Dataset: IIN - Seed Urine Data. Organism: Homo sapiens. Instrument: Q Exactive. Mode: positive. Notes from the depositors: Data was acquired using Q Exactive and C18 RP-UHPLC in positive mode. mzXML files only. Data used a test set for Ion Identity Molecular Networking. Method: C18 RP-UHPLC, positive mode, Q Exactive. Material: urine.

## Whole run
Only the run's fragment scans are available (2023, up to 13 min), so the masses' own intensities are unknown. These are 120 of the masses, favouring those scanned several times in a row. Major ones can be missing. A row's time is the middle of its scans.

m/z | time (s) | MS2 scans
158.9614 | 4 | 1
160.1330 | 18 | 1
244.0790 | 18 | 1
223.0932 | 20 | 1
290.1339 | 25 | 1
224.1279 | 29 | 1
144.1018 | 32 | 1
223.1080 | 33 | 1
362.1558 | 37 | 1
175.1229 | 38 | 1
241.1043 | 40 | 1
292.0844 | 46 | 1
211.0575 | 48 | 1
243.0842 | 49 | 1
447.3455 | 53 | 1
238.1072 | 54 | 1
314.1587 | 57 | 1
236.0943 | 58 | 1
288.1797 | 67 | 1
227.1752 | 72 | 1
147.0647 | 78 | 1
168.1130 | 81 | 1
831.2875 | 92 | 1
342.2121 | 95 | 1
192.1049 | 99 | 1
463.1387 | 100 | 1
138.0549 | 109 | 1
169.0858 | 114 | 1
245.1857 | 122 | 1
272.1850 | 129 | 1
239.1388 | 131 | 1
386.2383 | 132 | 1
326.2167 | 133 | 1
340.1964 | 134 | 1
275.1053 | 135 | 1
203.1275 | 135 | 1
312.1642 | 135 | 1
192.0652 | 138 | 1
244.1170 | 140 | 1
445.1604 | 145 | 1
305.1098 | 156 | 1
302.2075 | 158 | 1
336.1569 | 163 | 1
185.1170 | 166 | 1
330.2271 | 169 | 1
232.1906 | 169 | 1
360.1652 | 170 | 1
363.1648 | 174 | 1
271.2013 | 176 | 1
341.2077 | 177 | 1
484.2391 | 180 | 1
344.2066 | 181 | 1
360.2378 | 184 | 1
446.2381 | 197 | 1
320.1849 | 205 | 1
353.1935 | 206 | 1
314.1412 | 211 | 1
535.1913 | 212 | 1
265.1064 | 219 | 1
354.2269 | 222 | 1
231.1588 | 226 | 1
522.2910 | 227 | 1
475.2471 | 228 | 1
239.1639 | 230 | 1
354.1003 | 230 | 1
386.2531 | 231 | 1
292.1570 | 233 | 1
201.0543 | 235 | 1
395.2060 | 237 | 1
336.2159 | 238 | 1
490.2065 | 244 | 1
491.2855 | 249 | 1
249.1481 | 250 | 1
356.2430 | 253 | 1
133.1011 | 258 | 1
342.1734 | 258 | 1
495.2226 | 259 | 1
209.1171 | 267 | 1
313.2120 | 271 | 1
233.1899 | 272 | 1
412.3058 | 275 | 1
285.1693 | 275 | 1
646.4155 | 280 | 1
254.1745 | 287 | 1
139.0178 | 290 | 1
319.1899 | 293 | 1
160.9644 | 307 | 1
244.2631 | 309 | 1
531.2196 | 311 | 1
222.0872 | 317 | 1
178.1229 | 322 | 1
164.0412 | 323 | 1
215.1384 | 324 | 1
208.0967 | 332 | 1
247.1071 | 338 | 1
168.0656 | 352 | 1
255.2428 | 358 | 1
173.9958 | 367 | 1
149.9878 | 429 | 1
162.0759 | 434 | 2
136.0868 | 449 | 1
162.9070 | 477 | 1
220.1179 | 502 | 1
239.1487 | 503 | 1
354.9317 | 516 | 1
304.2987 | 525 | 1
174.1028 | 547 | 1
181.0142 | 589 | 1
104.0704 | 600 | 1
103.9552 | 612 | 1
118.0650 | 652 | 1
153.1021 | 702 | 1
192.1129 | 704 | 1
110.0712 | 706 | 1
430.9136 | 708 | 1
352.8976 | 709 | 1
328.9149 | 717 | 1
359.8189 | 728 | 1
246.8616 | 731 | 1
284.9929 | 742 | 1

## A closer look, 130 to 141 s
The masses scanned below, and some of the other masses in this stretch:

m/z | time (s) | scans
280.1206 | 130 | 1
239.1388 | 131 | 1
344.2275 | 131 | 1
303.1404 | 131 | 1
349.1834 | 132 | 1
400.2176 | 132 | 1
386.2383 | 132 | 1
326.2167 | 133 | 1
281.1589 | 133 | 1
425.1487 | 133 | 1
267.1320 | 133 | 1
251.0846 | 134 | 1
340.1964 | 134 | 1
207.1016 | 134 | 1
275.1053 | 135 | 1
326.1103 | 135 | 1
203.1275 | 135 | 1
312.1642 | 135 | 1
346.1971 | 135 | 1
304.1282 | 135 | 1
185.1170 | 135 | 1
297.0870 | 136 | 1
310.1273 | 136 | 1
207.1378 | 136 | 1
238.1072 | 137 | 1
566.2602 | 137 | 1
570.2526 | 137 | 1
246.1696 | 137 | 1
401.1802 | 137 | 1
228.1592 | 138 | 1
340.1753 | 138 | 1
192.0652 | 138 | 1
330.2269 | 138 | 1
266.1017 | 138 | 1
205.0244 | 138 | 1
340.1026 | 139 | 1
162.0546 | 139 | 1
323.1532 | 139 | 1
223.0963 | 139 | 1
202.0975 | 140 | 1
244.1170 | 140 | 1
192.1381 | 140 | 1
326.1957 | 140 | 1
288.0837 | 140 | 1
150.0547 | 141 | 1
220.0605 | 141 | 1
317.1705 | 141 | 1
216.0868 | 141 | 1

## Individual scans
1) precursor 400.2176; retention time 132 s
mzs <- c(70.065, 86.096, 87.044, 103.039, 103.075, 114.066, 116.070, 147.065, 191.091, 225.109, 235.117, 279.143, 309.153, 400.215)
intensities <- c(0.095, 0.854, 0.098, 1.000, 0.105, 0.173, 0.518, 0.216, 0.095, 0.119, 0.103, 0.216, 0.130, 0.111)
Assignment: Reads as magnesium adduct ion (MgC18H34NO7+). (p = 0.54)

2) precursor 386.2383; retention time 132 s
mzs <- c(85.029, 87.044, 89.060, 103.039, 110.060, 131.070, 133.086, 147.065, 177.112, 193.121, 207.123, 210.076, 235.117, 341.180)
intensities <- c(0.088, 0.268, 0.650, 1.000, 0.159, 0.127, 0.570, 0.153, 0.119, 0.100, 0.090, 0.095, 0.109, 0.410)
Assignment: Ion C16H36NO9+, likely [M+NH4]+ of C16H32O9; structure open. (p = 0.95).
Possible structures for C16H32O9 [M+NH4]+ (probability): CCOC(=O)COCCOCCOCCOCCOCCOCCO: 0.14; other: 0.86
Annotated peaks: 85.029: C4H5O2+; 87.044: C4H7O2+; 89.060: C4H9O2+; 103.039: C4H7O3+; 131.070: C6H11O3+; 133.086: C6H13O3+; 147.065: C6H11O4+; 177.112: C8H17O4+; 207.123: C9H19O5+; 210.076: C10H12NO4+; 341.180: C14H29O9+

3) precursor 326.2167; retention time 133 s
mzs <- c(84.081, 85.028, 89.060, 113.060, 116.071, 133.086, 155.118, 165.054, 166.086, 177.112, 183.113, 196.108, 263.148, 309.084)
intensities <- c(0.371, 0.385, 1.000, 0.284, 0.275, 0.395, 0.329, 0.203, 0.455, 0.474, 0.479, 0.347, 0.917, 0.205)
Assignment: Ion formula C14H32NO7+; adduct and structure open. This ion alone may not settle the call. (p = 0.96).
Annotated peaks: 84.081: C5H10N+; 85.028: C4H5O2+; 89.060: C4H9O2+; 113.060: C6H9O2+; 116.071: C5H10NO2+; 133.086: C6H13O3+; 165.054: C9H9O3+; 166.086: C9H12NO2+; 177.112: C8H17O4+; 263.148: C12H23O6+

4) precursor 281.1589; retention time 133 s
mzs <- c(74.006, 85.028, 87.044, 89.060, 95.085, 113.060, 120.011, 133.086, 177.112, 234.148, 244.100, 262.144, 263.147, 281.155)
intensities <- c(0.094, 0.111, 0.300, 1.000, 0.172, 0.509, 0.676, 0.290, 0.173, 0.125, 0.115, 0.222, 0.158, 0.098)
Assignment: Ion C12H25O7+, likely [M+H]+ of C12H24O7; structure open. (p = 0.79).
Possible structures for C12H24O7 [M+H]+ (probability): OCCOC=COCCOCCOCCOCCO: 0.11; 1,4,7,10,13,16-hexaoxacyclooctadecan-2-ol, OC1COCCOCCOCCOCCOCCO1: 0.05; other: 0.84
Annotated peaks: 85.028: C4H5O2+; 87.044: C4H7O2+; 89.060: C4H9O2+; 95.085: C7H11+; 113.060: C6H9O2+; 133.086: C6H13O3+; 177.112: C8H17O4+

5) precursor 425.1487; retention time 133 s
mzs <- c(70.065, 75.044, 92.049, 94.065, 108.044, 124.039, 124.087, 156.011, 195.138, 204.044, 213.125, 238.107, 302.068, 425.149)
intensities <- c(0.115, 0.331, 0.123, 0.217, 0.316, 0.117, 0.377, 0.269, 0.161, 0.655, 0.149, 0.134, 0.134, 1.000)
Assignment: Ion C18H25N4O6S+, likely [M+H]+ of C18H24N4O6S; structure open. (p = 0.89).
Possible structures for C18H24N4O6S [M+H]+ (probability): Cc1cc(C)nc(NS(=O)(=O)c2ccc(NC3OC(C)C(O)C(O)C3O)cc2)n1 (in silico): 0.21; other: 0.79
Annotated peaks: 70.065: C4H8N+; 75.044: C3H7O2+; 92.049: C6H6N+; 94.065: C6H8N+; 108.044: C6H6NO+; 124.039: C6H6NO2+; 124.087: C6H10N3+; 156.011: C6H6NO2S+; 195.138: C12H19O2+; 238.107: C12H16NO4+; 302.068: C12H16NO6S+; 425.149: C18H25N4O6S+ precursor

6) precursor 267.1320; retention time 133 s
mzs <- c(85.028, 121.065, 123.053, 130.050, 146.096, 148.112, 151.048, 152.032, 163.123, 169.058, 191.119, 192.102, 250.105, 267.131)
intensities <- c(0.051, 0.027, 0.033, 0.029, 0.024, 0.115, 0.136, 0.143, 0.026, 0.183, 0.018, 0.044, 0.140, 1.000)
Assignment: Ion formula C11H20N2NaO4+; adduct and structure open. (p = 1.00).
Annotated peaks: 85.028: C4H5O2+; 121.065: C8H9O+; 123.053: C4H8N2NaO+; 130.050: C5H8NO3+; 146.096: C10H12N+; 148.112: C10H14N+; 151.048: C5H8N2NaO2+; 152.032: C5H7NNaO3+; 163.123: C10H15N2+; 169.058: C5H10N2NaO3+; 192.102: C11H14NO2+; 250.105: C11H17NNaO4+; 267.131: C11H20N2NaO4+ precursor

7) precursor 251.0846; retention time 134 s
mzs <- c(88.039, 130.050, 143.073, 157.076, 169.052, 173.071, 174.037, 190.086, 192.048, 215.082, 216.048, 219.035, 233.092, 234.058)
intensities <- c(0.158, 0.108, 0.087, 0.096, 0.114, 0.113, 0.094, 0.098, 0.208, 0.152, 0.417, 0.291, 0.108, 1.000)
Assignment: Ion C12H15N2O2S+, likely [M+H]+ of C12H14N2O2S; structure open. (p = 0.98).
Possible structures for C12H14N2O2S [M+H]+ (probability): CSc1[nH]c2ccccc2c1CC(N)C(=O)O (in silico): 0.18; other: 0.82
Annotated peaks: 88.039: C3H6NO2+; 157.076: C10H9N2+; 169.052: C11H7NO+•; 173.071: C10H9N2O+; 174.037: C10H8NS+; 190.086: C11H12NO2+; 192.048: C10H10NOS+; 215.082: C12H11N2O2+; 216.048: C12H10NOS+; 219.035: C11H9NO2S+•; 234.058: C12H12NO2S+

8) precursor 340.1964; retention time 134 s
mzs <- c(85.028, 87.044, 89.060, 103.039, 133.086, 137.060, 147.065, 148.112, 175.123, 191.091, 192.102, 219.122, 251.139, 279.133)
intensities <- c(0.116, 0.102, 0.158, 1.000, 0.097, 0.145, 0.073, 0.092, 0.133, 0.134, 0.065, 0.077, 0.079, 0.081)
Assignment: [M+NH4]+ of C14H26O8; best candidate, uncertain: 1,4,7,10,13,16,19-heptaoxacyclohenicosan-2-one, O=C1COCCOCCOCCOCCOCCOCCO1. A better scan would help confirm this. (p = 0.58).
Possible structures for C14H26O8 [M+NH4]+ (probability): 1,4,7,10,13,16,19-heptaoxacyclohenicosan-2-one, O=C1COCCOCCOCCOCCOCCOCCO1: 0.58; other: 0.42
Annotated peaks: 85.028: C4H5O2+; 87.044: C4H7O2+; 89.060: C4H9O2+; 103.039: C4H7O3+; 133.086: C6H13O3+; 137.060: C8H9O2+; 147.065: C6H11O4+; 191.091: C8H15O5+; 192.102: C11H14NO2+; 219.122: C10H19O5+

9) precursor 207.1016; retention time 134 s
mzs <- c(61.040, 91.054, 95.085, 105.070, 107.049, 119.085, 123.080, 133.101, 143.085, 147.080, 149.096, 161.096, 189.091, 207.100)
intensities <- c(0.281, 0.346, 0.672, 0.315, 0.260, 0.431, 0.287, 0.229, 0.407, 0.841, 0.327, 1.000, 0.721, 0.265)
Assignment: Precursor ion composition C12H15O3+; no structure assigned.
Annotated peaks: 91.054: C7H7+; 95.085: C7H11+; 105.070: C8H9+; 107.049: C7H7O+; 119.085: C9H11+; 123.080: C8H11O+; 133.101: C10H13+; 143.085: C11H11+; 147.080: C10H11O+; 149.096: C10H13O+; 161.096: C11H13O+; 189.091: C12H13O2+; 207.100: C12H15O3+ precursor

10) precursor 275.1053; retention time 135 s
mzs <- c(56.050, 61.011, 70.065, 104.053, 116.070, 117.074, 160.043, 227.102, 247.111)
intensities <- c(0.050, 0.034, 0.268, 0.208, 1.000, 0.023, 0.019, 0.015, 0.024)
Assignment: Ion C11H19N2O4S+, likely [M+H]+ of C11H18N2O4S; structure open. (p = 1.00).
Possible structures for C11H18N2O4S [M+H]+ (probability): CSCCC(NC=O)C(=O)N1CCCC1C(=O)O (in silico): 0.23; other: 0.77
Annotated peaks: 56.050: C3H6N+; 70.065: C4H8N+; 104.053: C4H10NS+; 116.070: C5H10NO2+

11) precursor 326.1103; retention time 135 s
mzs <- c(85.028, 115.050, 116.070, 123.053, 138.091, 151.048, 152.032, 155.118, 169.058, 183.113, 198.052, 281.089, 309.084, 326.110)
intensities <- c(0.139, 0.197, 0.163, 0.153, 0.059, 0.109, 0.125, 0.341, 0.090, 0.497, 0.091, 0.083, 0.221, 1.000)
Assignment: Ion formula probably C15H17N3NaO4+. (p = 0.56).
Possible structures for C15H17N3O4 [M+Na]+ (probability): indol-3-ylacetylglutamine, NC(=O)CCC(NC(=O)Cc1c[nH]c2ccccc12)C(=O)O: 0.35; other: 0.65
Annotated peaks: 85.028: C4H5O2+; 115.050: C4H7N2O2+; 116.070: C5H10NO2+; 123.053: C4H8N2NaO+; 138.091: C8H12NO+; 151.048: C5H8N2NaO2+; 152.032: C5H7NNaO3+; 169.058: C5H10N2NaO3+; 183.113: C9H15N2O2+; 198.052: C10H9NNaO2+; 281.089: C14H14N2NaO3+; 309.084: C15H14N2NaO4+; 326.110: C15H17N3NaO4+ precursor

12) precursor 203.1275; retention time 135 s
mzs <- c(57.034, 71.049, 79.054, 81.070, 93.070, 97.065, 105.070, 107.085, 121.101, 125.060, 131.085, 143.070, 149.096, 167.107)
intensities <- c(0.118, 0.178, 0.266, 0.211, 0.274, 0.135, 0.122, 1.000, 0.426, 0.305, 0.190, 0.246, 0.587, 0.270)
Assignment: Ion C10H19O4+, likely [M+H]+ of C10H18O4; structure open. (p = 0.95).
Annotated peaks: 57.034: C3H5O+; 71.049: C4H7O+; 79.054: C6H7+; 81.070: C6H9+; 93.070: C7H9+; 97.065: C6H9O+; 105.070: C8H9+; 107.085: C8H11+; 121.101: C9H13+; 125.060: C7H9O2+; 131.085: C10H11+; 143.070: C7H11O3+; 149.096: C10H13O+; 167.107: C10H15O2+

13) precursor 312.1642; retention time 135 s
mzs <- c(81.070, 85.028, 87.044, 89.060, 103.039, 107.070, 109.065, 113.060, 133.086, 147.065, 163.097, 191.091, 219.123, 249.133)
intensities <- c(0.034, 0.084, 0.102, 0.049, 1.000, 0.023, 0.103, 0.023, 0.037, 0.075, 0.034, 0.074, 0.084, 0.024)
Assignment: Ion formula probably C12H26NO8+. (p = 0.51).
Annotated peaks: 85.028: C4H5O2+; 87.044: C4H7O2+; 89.060: C4H9O2+; 103.039: C4H7O3+; 109.065: C7H9O+; 147.065: C6H11O4+; 191.091: C8H15O5+; 219.123: C10H19O5+

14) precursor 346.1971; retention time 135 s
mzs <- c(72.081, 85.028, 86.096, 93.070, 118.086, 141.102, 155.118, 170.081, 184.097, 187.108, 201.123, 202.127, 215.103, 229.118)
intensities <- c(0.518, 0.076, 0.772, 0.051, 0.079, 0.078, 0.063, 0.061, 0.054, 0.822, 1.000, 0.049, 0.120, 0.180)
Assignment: Ion C15H28N3O6+, likely [M+H]+ of C15H27N3O6; structure open. (p = 0.95).
Possible structures for C15H27N3O6 [M+H]+ (probability): Val-Asp-Ile, CCC(C)C(NC(=O)C(CC(=O)O)NC(=O)C(N)C(C)C)C(=O)O: 0.09; Val-Asp-Leu, CC(C)CC(NC(=O)C(CC(=O)O)NC(=O)C(N)C(C)C)C(=O)O: 0.07; other: 0.84
Annotated peaks: 72.081: C4H10N+; 85.028: C4H5O2+; 86.096: C5H12N+; 93.070: C7H9+; 118.086: C5H12NO2+; 141.102: C7H13N2O+; 155.118: C8H15N2O+; 170.081: C8H12NO3+; 184.097: C9H14NO3+; 187.108: C8H15N2O3+; 201.123: C9H17N2O3+; 215.103: C9H15N2O4+; 229.118: C10H17N2O4+

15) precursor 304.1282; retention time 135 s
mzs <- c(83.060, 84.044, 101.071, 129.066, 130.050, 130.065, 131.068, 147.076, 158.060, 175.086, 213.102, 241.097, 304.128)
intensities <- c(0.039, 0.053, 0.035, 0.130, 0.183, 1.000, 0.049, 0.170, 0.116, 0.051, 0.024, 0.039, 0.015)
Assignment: Likely indol-3-ylacetylglutamine, NC(=O)CCC(NC(=O)Cc1c[nH]c2ccccc12)C(=O)O (C15H17N3O4, [M+H]+). (p = 0.72). Likely class: Carboxylic acids and derivatives.
Possible structures for C15H17N3O4 [M+H]+ (probability): indol-3-ylacetylglutamine, NC(=O)CCC(NC(=O)Cc1c[nH]c2ccccc12)C(=O)O: 0.72; other: 0.28
Annotated peaks: 84.044: C4H6NO+; 129.066: C5H9N2O2+; 130.050: C5H8NO3+ (*C(CCC(N)=O)C(=O)O); 130.065: C9H8N+ indolylmethyl (quinolinium); 147.076: C5H11N2O3+ (*NC(CCC(N)=O)C(=O)O); 158.060: C10H8NO+ (*C(=O)Cc1c[nH]c2ccccc12); 175.086: C10H11N2O+ (*NC(=O)Cc1c[nH]c2ccccc12); 304.128: C15H18N3O4+ precursor

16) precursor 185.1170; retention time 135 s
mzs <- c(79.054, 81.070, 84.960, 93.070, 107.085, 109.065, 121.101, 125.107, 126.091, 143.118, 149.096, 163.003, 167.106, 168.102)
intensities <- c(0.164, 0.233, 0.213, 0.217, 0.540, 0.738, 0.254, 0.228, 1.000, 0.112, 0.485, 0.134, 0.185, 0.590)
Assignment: Appears at about the same time as scan 12, and together they fit one molecule, C10H18O4, as [M+H]+ there and [M+H-H2O]+ here. That would make the ion C10H17O3+.
Annotated peaks: 79.054: C6H7+; 81.070: C6H9+; 93.070: C7H9+; 107.085: C8H11+; 109.065: C7H9O+; 121.101: C9H13+; 149.096: C10H13O+; 167.106: C10H15O2+

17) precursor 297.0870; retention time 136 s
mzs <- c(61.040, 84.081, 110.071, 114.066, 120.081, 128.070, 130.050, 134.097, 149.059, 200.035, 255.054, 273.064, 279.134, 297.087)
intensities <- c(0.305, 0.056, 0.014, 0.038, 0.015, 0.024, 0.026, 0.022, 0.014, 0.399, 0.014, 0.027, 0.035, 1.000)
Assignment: Elutes with scan 10, and together they fit one molecule, C11H18N2O4S, as [M+H]+ there and [M+Na]+ here. That would make the ion C11H18N2NaO4S+.
Annotated peaks: 84.081: C5H10N+; 128.070: C6H10NO2+; 130.050: C5H8NO3+; 134.097: C9H12N+; 200.035: C6H11NNaO3S+; 297.087: C11H18N2NaO4S+ precursor

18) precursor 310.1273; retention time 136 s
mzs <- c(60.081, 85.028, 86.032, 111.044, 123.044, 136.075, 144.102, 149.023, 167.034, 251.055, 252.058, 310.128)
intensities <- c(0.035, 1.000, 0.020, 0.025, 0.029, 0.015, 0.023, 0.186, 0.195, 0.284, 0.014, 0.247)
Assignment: Ion formula C15H20NO6+; adduct and structure open. (p = 0.94).
Annotated peaks: 85.028: C4H5O2+; 149.023: C8H5O3+; 167.034: C8H7O4+; 251.055: C12H11O6+; 310.128: C15H20NO6+ precursor

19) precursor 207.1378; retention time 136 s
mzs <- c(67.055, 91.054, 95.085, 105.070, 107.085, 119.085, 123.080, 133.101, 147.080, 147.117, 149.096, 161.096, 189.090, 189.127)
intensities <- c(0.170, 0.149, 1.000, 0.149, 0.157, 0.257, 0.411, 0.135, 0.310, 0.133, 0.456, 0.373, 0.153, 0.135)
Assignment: Ion formula C13H19O2+; adduct and structure open. (p = 1.00).
Annotated peaks: 67.055: C5H7+; 91.054: C7H7+; 95.085: C7H11+; 105.070: C8H9+; 107.085: C8H11+; 119.085: C9H11+; 123.080: C8H11O+; 133.101: C10H13+; 147.080: C10H11O+; 147.117: C11H15+; 149.096: C10H13O+; 161.096: C11H13O+; 189.127: C13H17O+

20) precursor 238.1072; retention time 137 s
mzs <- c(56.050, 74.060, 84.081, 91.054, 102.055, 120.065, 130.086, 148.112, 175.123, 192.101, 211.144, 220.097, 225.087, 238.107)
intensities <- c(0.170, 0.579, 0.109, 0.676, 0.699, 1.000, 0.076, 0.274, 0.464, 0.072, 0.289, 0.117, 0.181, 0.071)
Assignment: C12H15NO4, [M+H]+: CC(O)C(NC(=O)Cc1ccccc1)C(=O)O or an isomer (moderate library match).
Annotated peaks: 56.050: C3H6N+; 74.060: C3H8NO+; 91.054: C7H7+; 102.055: C4H8NO2+; 120.065: C4H10NO3+; 192.101: C11H14NO2+; 220.097: C12H14NO3+; 238.107: C12H16NO4+ precursor

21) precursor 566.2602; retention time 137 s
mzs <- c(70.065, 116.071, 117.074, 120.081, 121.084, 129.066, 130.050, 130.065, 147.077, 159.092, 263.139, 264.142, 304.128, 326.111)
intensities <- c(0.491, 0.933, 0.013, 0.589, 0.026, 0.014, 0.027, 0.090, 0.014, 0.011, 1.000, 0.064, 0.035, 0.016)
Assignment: Ion formula probably C29H36N5O7+. (p = 0.77).
Annotated peaks: 70.065: C4H8N+; 116.071: C5H10NO2+; 120.081: C8H10N+; 130.065: C9H8N+; 263.139: C14H19N2O3+

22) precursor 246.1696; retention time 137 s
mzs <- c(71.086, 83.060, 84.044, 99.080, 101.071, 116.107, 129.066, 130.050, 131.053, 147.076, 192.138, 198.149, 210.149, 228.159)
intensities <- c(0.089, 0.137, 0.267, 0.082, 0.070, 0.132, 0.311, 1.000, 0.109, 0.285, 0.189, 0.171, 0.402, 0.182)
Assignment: Ion formula C12H24NO4+; adduct and structure open. (p = 0.99).
Annotated peaks: 71.086: C5H11+; 84.044: C4H6NO+; 99.080: C6H11O+; 116.107: C6H14NO+; 130.050: C5H8NO3+; 192.138: C12H18NO+; 198.149: C11H20NO2+; 210.149: C12H20NO2+; 228.159: C12H22NO3+

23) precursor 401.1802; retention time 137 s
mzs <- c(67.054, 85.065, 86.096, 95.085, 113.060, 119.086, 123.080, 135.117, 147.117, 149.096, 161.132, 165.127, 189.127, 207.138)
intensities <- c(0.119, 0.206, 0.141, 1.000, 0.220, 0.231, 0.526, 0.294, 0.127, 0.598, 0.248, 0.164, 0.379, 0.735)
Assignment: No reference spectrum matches. No confident formula. Low-mass fragments fit 165.127 C11H17O+, 161.132 C12H17+, 149.096 C10H13O+, 147.117 C11H15+, 135.117 C10H15+, 123.080 C8H11O+, 119.086 C9H11+, 113.060 C6H9O2+, 95.085 C7H11+, 86.096 C5H12N+, 85.065 C5H9O+, 67.054 C5H7+.

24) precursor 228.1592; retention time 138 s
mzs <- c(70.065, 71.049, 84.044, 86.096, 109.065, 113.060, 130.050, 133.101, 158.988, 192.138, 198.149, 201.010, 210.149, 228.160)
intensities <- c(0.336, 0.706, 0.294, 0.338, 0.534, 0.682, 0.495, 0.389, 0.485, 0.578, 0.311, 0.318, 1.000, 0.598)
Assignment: Ion formula C12H22NO3+; adduct and structure open. (p = 1.00).
Annotated peaks: 71.049: C4H7O+; 109.065: C7H9O+; 113.060: C6H9O2+; 133.101: C10H13+; 192.138: C12H18NO+; 198.149: C11H20NO2+; 210.149: C12H20NO2+; 228.160: C12H22NO3+ precursor

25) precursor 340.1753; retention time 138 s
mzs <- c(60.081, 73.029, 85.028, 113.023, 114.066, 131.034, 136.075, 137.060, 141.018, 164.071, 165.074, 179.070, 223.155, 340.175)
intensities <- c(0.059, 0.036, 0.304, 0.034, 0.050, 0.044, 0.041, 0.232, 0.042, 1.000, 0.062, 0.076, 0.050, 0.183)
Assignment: Ion C17H26NO6+, likely [M+H]+ of C17H25NO6; structure open. (p = 0.83).
Possible structures for C17H25NO6 [M+H]+ (probability): COc1cc(CCC(=O)OC(CC(=O)[O-])C[N+](C)(C)C)ccc1O (in silico): 0.16; other: 0.84
Annotated peaks: 60.081: C3H10N+; 85.028: C4H5O2+; 131.034: C5H7O4+; 136.075: C8H10NO+; 137.060: C8H9O2+; 141.018: C6H5O4+; 164.071: C9H10NO2+; 179.070: C10H11O3+; 340.175: C17H26NO6+ precursor

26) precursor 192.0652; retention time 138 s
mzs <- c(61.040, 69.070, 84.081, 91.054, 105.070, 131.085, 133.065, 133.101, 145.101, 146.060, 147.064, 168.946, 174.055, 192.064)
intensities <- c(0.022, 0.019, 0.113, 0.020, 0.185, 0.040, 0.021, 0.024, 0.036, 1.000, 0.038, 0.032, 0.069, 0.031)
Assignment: Ion formula C10H10NO3+; adduct and structure open. Possibly formed in the source. (p = 1.00).
Annotated peaks: 105.070: C8H9+; 146.060: C9H8NO+; 174.055: C10H8NO2+; 192.064: C10H10NO3+ precursor

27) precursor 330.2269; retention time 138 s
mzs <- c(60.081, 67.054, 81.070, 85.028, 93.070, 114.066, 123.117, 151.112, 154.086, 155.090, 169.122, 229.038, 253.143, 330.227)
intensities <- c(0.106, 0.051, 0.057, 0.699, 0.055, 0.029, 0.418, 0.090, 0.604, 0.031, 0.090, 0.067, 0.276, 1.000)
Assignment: [M+H]+ of CAR 10:1;O, C17H31NO5 (rule-based lipid annotation).
Annotated peaks: 60.081: C3H10N+; 67.054: C5H7+; 81.070: C6H9+; 85.028: C4H5O2+; 93.070: C7H9+; 123.117: C9H15+; 151.112: C10H15O+; 154.086: C8H12NO2+; 169.122: C10H17O2+; 253.143: C14H21O4+; 330.227: C17H32NO5+ precursor

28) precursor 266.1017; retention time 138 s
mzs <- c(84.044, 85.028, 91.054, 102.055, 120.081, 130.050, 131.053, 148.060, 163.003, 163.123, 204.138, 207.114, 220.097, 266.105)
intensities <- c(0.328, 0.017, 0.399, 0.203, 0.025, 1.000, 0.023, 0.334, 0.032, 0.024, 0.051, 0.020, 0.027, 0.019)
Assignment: [M+H]+, C13H15NO5, O=C(O)CCC(NC(=O)Cc1ccccc1)C(=O)O, N-Phenylacetylglutamic acid [level 2].
Annotated peaks: 84.044: C4H6NO+; 85.028: C4H5O2+; 91.054: C7H7+ benzyl/tropylium; 102.055: C4H8NO2+; 130.050: C5H8NO3+; 148.060: C5H10NO4+ (*NC(CCC(=O)O)C(=O)O); 220.097: C12H14NO3+

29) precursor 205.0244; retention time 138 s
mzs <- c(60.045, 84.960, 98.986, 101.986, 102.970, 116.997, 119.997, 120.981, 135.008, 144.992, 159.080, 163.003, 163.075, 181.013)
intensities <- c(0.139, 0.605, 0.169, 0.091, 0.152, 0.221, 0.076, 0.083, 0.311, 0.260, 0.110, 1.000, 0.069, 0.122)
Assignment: Reads as calcium adduct ion (CaC3H9N4O4+). (p = 0.82)

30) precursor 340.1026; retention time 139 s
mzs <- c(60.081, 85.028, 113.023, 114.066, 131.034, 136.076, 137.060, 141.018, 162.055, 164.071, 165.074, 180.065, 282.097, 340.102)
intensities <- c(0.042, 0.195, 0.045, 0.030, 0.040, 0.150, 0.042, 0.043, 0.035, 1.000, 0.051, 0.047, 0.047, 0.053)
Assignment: Ion C15H18NO8+, likely [M+H]+ of C15H17NO8; structure open. (p = 0.76).
Possible structures for C15H17NO8 [M+H]+ (probability): C=CC(=O)Nc1ccc(OC2OC(C(=O)O)C(O)C(O)C2O)cc1: 0.05; 6-Hydroxy-5-methoxyindole glucuronide, COc1cc2cc[nH]c2cc1OC1OC(C(=O)O)C(O)C(O)C1O: 0.05; 5-Hydroxy-6-methoxyindole glucuronide, COc1cc2[nH]ccc2cc1OC1OC(C(=O)O)C(O)C(O)C1O: 0.04; other: 0.86
Annotated peaks: 60.081: C3H10N+; 85.028: C4H5O2+; 113.023: C5H5O3+; 131.034: C5H7O4+; 136.076: C8H10NO+; 137.060: C8H9O2+; 141.018: C6H5O4+; 164.071: C9H10NO2+; 180.065: C9H10NO3+; 282.097: C13H16NO6+; 340.102: C15H18NO8+ precursor

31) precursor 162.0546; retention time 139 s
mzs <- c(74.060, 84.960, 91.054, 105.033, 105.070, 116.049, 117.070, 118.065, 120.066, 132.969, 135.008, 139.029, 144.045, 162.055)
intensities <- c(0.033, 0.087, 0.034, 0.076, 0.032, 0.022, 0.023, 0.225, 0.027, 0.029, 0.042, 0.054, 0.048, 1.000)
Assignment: Ion formula probably C9H8NO2+. (p = 0.86).
Possible structures for C9H9NO3 [M+H-H2O]+ (probability): Hippuric acid, O=C(O)CNC(=O)c1ccccc1: 0.32; other: 0.68
Annotated peaks: 91.054: C7H7+; 105.033: C7H5O+; 116.049: C8H6N+; 118.065: C8H8N+; 144.045: C9H6NO+; 162.055: C9H8NO2+ precursor

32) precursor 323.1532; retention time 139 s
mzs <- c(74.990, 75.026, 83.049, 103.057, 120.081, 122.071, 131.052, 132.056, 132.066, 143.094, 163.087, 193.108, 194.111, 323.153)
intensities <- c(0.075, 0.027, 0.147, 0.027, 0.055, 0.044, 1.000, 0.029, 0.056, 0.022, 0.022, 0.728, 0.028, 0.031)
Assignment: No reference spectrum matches. Ranked ion formulas (unconfirmed): C15H23N4O2S+, score 0.65. Top candidate: [M+H]+ of C15H22N4O2S. If C15H23N4O2S+: peaks explained: 193.108 C9H13N4O+, 131.052 C6H11OS+, 122.071 C6H8N3+, 120.081 C8H10N+, 83.049 C5H7O+, 74.990 C2H3OS+.

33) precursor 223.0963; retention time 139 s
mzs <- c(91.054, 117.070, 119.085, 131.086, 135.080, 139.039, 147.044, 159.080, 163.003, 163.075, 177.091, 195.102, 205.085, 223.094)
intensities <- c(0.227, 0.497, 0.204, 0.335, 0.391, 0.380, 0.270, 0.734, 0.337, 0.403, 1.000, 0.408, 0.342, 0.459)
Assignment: Level 4: C12H14O4 | [M+H]+.
Annotated peaks: 91.054: C7H7+; 117.070: C9H9+; 119.085: C9H11+; 131.086: C10H11+; 135.080: C9H11O+; 139.039: C7H7O3+; 147.044: C9H7O2+; 159.080: C11H11O+; 163.075: C10H11O2+; 177.091: C11H13O2+; 195.102: C11H15O3+; 205.085: C12H13O3+; 223.094: C12H15O4+ precursor

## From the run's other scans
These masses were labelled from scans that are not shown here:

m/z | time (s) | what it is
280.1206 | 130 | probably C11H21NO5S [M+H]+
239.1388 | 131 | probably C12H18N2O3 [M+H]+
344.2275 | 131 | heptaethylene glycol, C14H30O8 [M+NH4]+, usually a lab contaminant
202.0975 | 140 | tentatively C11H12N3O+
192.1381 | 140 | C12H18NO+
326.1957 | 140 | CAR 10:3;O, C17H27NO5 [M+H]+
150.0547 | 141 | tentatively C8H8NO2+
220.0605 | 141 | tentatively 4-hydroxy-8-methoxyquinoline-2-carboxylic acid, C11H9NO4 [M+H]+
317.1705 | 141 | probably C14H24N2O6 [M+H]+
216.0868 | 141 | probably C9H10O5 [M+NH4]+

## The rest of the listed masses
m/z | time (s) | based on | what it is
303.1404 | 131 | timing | probably [M+Na]+ of the molecule that gives 281.1589 (C12H24O7)
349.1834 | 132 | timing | probably [M+Na]+ of the molecule that gives 344.2275 (heptaethylene glycol), usually a lab contaminant
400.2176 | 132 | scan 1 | probably a magnesium adduct ion
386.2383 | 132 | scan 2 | probably C16H32O9 [M+NH4]+
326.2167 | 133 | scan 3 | probably C14H32NO7+
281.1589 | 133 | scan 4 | probably C12H24O7 [M+H]+
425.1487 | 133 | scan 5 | probably C18H24N4O6S [M+H]+
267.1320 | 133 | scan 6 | C11H20N2NaO4+
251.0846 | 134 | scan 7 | probably C12H14N2O2S [M+H]+
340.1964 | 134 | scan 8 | tentatively 1,4,7,10,13,16,19-heptaoxacyclohenicosan-2-one, C14H26O8 [M+NH4]+, usually a lab contaminant
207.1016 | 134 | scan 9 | C12H15O3+
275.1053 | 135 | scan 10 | probably C11H18N2O4S [M+H]+
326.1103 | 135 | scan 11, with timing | probably [M+Na]+ of the molecule that gives 304.1282 (likely indol-3-ylacetylglutamine)
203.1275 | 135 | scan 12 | probably C10H18O4 [M+H]+
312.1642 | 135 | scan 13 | tentatively C12H26NO8+
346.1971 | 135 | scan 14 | probably C15H27N3O6 [M+H]+
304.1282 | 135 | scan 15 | likely indol-3-ylacetylglutamine, C15H17N3O4 [M+H]+
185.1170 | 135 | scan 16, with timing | probably [M+H-H2O]+ of the molecule that gives 203.1275 (C10H18O4)
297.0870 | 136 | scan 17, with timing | probably [M+Na]+ of the molecule that gives 275.1053 (C11H18N2O4S)
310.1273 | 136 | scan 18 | C15H20NO6+
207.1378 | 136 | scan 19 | C13H19O2+
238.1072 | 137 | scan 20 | tentatively CC(O)C(NC(=O)Cc1ccccc1)C(=O)O or an isomer, C12H15NO4 [M+H]+
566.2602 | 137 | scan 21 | tentatively C29H36N5O7+
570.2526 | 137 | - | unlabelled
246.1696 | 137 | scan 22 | C12H24NO4+
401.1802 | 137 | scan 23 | unlabelled
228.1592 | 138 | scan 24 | C12H22NO3+
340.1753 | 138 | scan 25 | probably C17H25NO6 [M+H]+
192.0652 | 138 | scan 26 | C10H10NO3+
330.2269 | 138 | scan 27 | CAR 10:1;O, C17H31NO5 [M+H]+
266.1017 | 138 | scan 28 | putatively N-Phenylacetylglutamic acid, C13H15NO5 [M+H]+
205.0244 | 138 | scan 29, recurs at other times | probably a calcium adduct ion (perhaps background, or a peak's tail)
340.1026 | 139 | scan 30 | probably C15H17NO8 [M+H]+
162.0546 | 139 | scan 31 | tentatively C9H8NO2+
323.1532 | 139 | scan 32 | unlabelled
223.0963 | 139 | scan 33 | probably C12H14O4 [M+H]+
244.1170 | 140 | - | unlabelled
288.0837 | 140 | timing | probably [M+Na]+ of the molecule that gives 266.1017 (putatively N-Phenylacetylglutamic acid)

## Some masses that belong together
- At 131 s, 2 masses probably come from one molecule, heptaethylene glycol (C14H30O8), usually a lab contaminant: 344.2275 [M+NH4]+ and 349.1834 [M+Na]+.
- At 133 s, 2 masses probably come from one molecule, C12H24O7: 281.1589 [M+H]+ and 303.1404 [M+Na]+.
- At 135 s, 2 masses probably come from one molecule, C11H18N2O4S: 275.1053 [M+H]+ and 297.0870 [M+Na]+.
- At 135 s, 2 masses probably come from one molecule, C10H18O4: 203.1275 [M+H]+ and 185.1170 [M+H-H2O]+.
- At 135 s, 2 masses probably come from one molecule, likely indol-3-ylacetylglutamine (C15H17N3O4): 304.1282 [M+H]+ and 326.1103 [M+Na]+.
- At 138 s, 2 masses probably come from one molecule, putatively N-Phenylacetylglutamic acid (C13H15NO5): 266.1017 [M+H]+ and 288.0837 [M+Na]+.